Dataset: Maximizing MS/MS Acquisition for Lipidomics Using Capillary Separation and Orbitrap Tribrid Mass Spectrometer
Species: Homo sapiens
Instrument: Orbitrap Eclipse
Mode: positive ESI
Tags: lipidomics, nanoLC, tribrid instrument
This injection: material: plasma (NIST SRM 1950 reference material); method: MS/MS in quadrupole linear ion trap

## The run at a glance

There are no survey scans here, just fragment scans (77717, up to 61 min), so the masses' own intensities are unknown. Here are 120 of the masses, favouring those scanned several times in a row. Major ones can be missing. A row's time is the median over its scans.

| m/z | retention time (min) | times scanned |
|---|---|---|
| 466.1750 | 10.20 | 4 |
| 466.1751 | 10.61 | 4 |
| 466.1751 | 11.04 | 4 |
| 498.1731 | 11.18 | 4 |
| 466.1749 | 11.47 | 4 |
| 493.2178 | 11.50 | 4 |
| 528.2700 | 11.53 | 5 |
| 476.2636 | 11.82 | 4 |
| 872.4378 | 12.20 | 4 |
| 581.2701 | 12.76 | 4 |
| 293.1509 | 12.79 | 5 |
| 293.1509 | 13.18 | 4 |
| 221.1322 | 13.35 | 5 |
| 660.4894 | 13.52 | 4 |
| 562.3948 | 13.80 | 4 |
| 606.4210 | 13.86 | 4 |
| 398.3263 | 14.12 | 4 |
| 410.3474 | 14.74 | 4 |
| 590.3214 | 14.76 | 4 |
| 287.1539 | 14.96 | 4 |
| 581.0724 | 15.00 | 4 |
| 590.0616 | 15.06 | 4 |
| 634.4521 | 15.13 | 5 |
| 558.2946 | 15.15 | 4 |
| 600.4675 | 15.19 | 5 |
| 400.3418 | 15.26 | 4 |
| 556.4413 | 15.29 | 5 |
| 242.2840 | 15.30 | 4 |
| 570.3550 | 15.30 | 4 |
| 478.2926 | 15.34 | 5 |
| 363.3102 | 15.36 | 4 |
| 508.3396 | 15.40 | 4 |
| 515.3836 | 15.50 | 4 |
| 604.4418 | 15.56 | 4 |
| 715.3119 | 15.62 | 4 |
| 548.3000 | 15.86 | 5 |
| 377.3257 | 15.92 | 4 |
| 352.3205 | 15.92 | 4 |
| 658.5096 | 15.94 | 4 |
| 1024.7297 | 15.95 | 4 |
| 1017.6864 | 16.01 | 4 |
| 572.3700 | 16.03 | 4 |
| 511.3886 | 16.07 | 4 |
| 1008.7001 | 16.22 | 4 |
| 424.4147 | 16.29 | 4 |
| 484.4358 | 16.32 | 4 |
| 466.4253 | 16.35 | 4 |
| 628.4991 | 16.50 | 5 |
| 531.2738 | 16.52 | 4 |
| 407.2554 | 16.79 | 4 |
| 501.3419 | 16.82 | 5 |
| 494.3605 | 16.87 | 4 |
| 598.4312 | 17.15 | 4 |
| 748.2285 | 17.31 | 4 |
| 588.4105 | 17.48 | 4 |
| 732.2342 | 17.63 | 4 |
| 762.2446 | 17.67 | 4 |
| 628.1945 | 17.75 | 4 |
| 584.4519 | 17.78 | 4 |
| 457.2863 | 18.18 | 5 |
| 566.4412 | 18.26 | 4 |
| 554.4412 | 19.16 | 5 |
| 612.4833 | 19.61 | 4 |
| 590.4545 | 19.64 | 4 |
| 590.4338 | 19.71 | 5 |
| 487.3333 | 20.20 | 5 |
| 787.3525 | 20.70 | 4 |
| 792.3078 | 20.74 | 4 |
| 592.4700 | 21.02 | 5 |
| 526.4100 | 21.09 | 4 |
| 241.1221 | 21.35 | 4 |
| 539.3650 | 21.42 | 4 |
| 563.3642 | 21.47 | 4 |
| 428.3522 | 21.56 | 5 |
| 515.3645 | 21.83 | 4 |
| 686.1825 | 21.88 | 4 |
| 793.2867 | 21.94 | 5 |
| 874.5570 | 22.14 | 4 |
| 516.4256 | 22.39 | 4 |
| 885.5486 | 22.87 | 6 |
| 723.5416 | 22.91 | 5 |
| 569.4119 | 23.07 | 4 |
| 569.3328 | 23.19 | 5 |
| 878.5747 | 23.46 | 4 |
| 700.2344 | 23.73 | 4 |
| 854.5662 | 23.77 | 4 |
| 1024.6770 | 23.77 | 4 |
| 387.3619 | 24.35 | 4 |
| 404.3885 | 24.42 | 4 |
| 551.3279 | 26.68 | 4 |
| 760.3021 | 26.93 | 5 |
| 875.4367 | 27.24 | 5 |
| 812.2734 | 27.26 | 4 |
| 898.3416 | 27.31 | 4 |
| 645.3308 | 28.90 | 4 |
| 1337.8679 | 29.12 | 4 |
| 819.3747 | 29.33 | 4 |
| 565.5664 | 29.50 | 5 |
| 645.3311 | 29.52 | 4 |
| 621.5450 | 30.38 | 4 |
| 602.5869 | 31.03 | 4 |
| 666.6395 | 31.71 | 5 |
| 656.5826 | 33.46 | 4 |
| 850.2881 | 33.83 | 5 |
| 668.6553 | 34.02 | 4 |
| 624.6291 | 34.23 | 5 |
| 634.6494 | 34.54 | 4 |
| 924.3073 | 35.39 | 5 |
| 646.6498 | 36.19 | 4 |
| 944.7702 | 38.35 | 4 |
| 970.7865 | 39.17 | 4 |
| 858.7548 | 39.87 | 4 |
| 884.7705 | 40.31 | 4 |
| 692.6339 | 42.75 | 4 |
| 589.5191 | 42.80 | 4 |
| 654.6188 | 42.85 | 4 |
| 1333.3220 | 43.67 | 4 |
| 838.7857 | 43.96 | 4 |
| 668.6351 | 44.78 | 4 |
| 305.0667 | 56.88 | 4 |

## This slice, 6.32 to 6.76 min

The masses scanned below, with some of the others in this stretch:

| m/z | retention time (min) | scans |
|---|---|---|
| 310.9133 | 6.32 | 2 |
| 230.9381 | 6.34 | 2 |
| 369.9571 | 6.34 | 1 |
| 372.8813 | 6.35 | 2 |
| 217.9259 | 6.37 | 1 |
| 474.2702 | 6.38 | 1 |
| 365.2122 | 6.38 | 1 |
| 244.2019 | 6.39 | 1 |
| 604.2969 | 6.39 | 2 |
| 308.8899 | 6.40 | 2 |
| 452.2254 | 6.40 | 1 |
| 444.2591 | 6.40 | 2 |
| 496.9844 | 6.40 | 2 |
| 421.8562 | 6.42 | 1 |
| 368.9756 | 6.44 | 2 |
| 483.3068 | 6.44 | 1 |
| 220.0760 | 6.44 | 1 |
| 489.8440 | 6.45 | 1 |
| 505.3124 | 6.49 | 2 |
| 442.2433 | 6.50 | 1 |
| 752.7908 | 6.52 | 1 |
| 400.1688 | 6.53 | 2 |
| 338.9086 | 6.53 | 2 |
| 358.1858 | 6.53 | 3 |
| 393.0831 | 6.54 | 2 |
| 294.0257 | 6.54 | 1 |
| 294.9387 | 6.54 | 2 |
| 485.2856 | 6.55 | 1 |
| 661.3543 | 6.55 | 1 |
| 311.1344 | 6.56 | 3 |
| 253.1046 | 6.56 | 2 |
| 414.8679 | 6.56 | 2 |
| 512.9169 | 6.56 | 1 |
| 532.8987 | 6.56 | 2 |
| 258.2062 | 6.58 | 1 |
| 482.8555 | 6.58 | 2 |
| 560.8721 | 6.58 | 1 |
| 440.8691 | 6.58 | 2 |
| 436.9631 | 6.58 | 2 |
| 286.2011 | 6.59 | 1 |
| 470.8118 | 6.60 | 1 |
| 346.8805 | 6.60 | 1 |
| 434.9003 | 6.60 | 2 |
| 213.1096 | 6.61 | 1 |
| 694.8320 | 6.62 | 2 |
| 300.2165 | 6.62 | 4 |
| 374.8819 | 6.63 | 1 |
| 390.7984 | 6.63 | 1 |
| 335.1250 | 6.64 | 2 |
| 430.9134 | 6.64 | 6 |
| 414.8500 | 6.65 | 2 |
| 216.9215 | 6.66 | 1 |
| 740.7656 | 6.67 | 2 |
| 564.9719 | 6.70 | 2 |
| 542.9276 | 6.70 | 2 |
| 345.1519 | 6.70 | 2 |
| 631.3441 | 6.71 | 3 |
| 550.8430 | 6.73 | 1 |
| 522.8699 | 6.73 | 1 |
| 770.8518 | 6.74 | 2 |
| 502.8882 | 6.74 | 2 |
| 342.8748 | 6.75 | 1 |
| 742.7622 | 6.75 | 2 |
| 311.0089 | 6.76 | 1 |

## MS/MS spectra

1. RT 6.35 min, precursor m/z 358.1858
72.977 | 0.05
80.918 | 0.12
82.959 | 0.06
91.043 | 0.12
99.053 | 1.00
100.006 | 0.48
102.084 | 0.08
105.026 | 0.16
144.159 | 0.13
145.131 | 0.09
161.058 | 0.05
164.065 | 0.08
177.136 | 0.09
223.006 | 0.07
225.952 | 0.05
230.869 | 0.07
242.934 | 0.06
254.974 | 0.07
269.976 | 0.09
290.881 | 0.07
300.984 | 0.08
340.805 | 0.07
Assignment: Tentative composition C17H28NO7+. A better scan would help confirm this.

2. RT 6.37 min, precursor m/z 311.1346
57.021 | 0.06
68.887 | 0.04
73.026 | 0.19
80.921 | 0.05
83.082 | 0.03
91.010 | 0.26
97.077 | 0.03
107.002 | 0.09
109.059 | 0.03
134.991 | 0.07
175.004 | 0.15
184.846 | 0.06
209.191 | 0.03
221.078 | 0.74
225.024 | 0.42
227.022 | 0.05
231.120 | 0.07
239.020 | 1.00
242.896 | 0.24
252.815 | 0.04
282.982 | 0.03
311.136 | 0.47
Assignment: Likely siloxane background ion. A better scan would help confirm this.

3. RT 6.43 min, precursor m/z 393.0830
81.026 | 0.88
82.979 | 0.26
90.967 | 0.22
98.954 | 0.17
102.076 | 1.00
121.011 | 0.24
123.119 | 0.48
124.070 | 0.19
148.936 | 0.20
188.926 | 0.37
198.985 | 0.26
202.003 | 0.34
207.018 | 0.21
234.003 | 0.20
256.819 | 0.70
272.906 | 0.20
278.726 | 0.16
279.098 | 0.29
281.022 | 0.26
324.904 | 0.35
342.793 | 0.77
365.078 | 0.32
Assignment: No formula scored well. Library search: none.

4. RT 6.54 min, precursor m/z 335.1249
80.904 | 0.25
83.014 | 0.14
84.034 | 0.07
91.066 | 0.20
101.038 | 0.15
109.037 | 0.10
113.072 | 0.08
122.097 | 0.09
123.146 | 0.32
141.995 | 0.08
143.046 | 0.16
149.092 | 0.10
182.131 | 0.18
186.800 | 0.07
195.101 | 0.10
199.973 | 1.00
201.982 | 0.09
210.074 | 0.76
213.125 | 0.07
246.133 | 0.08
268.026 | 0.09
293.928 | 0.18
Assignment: No formula scored well. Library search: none.

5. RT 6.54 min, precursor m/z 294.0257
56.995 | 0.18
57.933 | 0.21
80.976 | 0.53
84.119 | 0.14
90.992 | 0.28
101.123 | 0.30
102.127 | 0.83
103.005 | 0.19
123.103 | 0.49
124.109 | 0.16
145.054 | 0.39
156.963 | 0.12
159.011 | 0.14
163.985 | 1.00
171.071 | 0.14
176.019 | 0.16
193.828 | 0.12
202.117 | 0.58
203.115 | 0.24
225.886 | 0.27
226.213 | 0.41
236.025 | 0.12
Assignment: No formula scored well. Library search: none.

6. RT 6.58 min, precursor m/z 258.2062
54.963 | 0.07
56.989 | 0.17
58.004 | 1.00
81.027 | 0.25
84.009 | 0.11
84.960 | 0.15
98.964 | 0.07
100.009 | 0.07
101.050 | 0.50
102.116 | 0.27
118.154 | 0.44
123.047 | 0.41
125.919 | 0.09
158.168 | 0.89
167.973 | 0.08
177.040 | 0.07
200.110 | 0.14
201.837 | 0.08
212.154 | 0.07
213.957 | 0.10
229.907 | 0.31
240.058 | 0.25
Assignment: Tentative composition C14H28NO3+.

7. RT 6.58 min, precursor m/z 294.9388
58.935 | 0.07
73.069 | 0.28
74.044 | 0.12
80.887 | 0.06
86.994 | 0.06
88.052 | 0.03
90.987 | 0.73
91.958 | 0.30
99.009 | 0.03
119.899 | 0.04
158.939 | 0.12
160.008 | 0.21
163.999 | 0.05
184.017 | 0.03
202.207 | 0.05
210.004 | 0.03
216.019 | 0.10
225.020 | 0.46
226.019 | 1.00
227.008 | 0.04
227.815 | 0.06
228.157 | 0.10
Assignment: Likely salt cluster ion. A better scan would help confirm this.

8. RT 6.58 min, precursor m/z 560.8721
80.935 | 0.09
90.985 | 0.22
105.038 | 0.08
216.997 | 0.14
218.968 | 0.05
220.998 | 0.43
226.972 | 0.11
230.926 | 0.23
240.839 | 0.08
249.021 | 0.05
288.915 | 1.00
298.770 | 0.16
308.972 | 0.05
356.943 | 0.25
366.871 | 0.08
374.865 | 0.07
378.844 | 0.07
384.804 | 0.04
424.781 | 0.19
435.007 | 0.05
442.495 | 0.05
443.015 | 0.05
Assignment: Likely inorganic or metal-containing ion.

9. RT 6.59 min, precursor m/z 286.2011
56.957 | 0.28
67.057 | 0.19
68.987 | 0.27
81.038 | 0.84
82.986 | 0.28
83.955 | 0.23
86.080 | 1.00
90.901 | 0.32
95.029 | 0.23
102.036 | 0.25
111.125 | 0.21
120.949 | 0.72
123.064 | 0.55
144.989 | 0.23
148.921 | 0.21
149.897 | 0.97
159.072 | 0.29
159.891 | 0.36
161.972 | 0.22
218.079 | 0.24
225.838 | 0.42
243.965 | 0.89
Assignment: Tentative composition C15H28NO4+. Some main peaks are unassigned, so the spectrum may be mixed.

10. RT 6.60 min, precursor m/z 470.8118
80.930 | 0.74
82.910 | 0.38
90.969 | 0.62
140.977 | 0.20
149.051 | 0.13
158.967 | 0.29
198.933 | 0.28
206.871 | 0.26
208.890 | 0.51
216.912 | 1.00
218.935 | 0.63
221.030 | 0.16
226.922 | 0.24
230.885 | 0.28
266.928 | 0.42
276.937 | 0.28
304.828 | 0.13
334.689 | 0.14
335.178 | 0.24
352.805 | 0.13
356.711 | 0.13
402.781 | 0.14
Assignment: Likely inorganic or metal-containing ion.

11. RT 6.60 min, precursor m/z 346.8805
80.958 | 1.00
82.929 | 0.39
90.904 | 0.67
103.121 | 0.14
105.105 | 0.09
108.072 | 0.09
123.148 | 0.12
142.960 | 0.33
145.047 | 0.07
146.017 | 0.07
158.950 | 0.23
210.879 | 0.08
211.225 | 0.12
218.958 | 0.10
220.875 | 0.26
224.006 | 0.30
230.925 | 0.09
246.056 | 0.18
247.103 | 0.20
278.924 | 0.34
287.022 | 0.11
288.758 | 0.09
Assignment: Likely inorganic or metal-containing ion. A better scan would help confirm this.

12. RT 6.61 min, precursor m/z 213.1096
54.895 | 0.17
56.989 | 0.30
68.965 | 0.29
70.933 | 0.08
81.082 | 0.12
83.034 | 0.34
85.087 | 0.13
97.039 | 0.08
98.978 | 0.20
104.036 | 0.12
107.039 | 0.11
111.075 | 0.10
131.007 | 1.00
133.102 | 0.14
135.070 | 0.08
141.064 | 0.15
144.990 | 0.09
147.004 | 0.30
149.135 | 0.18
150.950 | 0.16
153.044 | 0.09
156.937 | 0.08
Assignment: No formula scored well. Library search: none.

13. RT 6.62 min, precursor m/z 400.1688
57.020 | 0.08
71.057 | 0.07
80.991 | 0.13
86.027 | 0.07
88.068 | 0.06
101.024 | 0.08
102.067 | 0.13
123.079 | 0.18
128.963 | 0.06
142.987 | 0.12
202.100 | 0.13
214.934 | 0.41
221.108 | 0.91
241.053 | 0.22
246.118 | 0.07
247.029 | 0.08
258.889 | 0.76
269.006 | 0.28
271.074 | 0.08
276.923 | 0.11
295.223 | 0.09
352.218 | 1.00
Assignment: Tentative composition C21H26N3O3S+. Some main peaks are unassigned, so the spectrum may be mixed.

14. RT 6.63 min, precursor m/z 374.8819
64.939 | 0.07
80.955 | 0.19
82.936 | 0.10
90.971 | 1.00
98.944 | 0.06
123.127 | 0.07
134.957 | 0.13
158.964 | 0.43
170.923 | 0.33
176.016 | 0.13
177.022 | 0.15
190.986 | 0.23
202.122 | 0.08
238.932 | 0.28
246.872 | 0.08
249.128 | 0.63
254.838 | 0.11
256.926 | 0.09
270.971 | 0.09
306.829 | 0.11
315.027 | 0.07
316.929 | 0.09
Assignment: Likely inorganic or metal-containing ion.

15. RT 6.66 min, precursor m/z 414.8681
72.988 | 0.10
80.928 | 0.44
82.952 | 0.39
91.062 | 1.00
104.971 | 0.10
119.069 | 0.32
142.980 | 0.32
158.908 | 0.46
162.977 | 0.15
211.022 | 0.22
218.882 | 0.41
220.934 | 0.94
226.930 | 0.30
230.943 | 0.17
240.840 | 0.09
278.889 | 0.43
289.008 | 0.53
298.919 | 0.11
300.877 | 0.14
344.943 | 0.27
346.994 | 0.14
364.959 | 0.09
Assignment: Likely inorganic or metal-containing ion.

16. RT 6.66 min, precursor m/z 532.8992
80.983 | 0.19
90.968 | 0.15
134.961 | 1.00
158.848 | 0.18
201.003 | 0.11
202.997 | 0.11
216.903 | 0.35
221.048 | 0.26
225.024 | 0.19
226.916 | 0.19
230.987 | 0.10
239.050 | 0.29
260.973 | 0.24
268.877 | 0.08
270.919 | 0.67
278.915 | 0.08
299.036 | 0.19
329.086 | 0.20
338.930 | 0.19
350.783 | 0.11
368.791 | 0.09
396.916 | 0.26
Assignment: Likely inorganic or metal-containing ion.

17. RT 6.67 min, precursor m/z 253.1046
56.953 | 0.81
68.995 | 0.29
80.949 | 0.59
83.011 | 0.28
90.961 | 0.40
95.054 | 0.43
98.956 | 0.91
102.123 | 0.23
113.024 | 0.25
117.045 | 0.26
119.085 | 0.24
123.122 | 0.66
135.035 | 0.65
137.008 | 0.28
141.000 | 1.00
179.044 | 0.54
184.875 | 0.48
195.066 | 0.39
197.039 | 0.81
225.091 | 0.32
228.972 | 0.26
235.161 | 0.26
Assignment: No formula scored well. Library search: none.

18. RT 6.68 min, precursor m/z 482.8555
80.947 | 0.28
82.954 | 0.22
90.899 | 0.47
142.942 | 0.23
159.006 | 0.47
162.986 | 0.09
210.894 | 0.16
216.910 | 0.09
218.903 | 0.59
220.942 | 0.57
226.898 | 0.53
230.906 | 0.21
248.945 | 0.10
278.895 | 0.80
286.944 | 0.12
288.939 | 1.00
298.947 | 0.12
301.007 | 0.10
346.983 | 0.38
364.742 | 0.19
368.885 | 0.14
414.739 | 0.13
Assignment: Likely inorganic or metal-containing ion.

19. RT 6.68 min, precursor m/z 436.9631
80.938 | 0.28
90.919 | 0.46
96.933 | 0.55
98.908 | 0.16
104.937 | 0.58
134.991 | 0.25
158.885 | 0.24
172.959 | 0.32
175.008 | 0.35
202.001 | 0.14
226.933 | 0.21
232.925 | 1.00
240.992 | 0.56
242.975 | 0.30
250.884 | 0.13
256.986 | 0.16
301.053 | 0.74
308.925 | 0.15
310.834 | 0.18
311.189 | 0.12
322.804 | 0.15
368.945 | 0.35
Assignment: Likely inorganic or metal-containing ion.

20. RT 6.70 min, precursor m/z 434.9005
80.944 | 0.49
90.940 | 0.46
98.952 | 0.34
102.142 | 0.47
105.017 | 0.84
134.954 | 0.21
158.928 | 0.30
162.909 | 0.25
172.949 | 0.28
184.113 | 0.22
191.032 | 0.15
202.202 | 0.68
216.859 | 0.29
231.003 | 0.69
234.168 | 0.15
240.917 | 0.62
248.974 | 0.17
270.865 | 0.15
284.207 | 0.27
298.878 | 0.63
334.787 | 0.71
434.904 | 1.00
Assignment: Likely inorganic or metal-containing ion.

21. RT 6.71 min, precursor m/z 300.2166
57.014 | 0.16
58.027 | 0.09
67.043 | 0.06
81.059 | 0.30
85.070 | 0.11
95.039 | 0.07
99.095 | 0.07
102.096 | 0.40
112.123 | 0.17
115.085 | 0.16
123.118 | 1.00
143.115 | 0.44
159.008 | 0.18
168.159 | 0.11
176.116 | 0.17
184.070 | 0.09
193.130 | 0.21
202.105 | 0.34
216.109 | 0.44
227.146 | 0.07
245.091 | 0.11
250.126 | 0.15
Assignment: Composition C16H30NO4+; not identified further. A better scan would help confirm this. Some main peaks are unassigned, so the spectrum may be mixed.

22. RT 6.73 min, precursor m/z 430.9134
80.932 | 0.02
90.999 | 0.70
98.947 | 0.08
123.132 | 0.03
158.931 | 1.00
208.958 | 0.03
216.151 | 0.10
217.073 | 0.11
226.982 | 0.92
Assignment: Likely salt cluster ion. A better scan would help confirm this.

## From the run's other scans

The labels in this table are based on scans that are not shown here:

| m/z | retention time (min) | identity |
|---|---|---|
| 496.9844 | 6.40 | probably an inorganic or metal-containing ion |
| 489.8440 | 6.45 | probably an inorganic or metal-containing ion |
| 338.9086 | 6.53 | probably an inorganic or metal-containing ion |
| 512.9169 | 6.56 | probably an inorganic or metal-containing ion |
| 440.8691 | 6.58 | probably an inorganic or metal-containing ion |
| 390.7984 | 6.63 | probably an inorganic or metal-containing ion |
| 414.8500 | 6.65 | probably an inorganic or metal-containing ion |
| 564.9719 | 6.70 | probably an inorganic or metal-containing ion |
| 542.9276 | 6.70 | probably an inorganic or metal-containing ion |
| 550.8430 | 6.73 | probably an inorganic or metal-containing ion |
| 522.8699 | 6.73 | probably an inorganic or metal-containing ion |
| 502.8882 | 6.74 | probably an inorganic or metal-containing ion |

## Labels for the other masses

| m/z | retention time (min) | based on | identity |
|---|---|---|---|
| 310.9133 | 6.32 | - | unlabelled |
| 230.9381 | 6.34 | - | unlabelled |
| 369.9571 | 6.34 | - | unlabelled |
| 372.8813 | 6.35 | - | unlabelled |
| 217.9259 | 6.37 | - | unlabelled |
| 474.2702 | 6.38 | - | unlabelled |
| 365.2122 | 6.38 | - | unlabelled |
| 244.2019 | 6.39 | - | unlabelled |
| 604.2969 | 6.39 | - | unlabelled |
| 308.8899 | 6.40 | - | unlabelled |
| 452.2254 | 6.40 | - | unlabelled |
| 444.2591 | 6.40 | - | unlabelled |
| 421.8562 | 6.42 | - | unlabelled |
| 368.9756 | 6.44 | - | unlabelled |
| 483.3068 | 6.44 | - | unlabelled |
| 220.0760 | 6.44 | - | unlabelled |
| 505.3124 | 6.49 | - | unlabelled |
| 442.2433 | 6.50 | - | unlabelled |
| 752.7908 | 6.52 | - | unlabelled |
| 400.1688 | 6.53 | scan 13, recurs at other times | tentatively C21H26N3O3S+ (the spectrum may be mixed) (perhaps background, or a peak's tail) |
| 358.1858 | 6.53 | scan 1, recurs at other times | tentatively C17H28NO7+ (perhaps background, or a peak's tail) |
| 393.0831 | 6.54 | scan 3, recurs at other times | unlabelled (perhaps background, or a peak's tail) |
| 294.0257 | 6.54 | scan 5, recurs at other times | unlabelled (perhaps background, or a peak's tail) |
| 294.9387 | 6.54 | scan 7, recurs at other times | probably a salt cluster ion (perhaps background, or a peak's tail) |
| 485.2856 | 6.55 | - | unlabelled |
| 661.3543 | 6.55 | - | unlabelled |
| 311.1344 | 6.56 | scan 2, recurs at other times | probably a siloxane background ion (perhaps background, or a peak's tail) |
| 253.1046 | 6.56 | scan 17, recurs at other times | unlabelled (perhaps background, or a peak's tail) |
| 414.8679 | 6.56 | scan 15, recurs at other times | probably an inorganic or metal-containing ion (perhaps background, or a peak's tail) |
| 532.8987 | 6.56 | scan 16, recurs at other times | probably an inorganic or metal-containing ion (perhaps background, or a peak's tail) |
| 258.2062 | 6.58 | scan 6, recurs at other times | tentatively C14H28NO3+ (perhaps background, or a peak's tail) |
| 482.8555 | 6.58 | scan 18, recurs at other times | probably an inorganic or metal-containing ion (perhaps background, or a peak's tail) |
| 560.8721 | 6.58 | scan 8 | probably an inorganic or metal-containing ion |
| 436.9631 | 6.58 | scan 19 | probably an inorganic or metal-containing ion |
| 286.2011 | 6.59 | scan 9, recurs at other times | tentatively C15H28NO4+ (the spectrum may be mixed) (perhaps background, or a peak's tail) |
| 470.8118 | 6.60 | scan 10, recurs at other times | probably an inorganic or metal-containing ion (perhaps background, or a peak's tail) |
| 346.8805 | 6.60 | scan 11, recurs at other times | probably an inorganic or metal-containing ion (perhaps background, or a peak's tail) |
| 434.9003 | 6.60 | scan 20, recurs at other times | probably an inorganic or metal-containing ion (perhaps background, or a peak's tail) |
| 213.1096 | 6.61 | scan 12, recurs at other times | unlabelled (perhaps background, or a peak's tail) |
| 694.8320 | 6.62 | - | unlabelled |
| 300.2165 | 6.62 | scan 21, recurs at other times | probably C16H30NO4+ (the spectrum may be mixed) (perhaps background, or a peak's tail) |
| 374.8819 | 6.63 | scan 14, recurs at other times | probably an inorganic or metal-containing ion (perhaps background, or a peak's tail) |
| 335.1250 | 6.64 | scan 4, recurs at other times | unlabelled (perhaps background, or a peak's tail) |
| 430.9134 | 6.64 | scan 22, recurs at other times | probably a salt cluster ion (perhaps background, or a peak's tail) |
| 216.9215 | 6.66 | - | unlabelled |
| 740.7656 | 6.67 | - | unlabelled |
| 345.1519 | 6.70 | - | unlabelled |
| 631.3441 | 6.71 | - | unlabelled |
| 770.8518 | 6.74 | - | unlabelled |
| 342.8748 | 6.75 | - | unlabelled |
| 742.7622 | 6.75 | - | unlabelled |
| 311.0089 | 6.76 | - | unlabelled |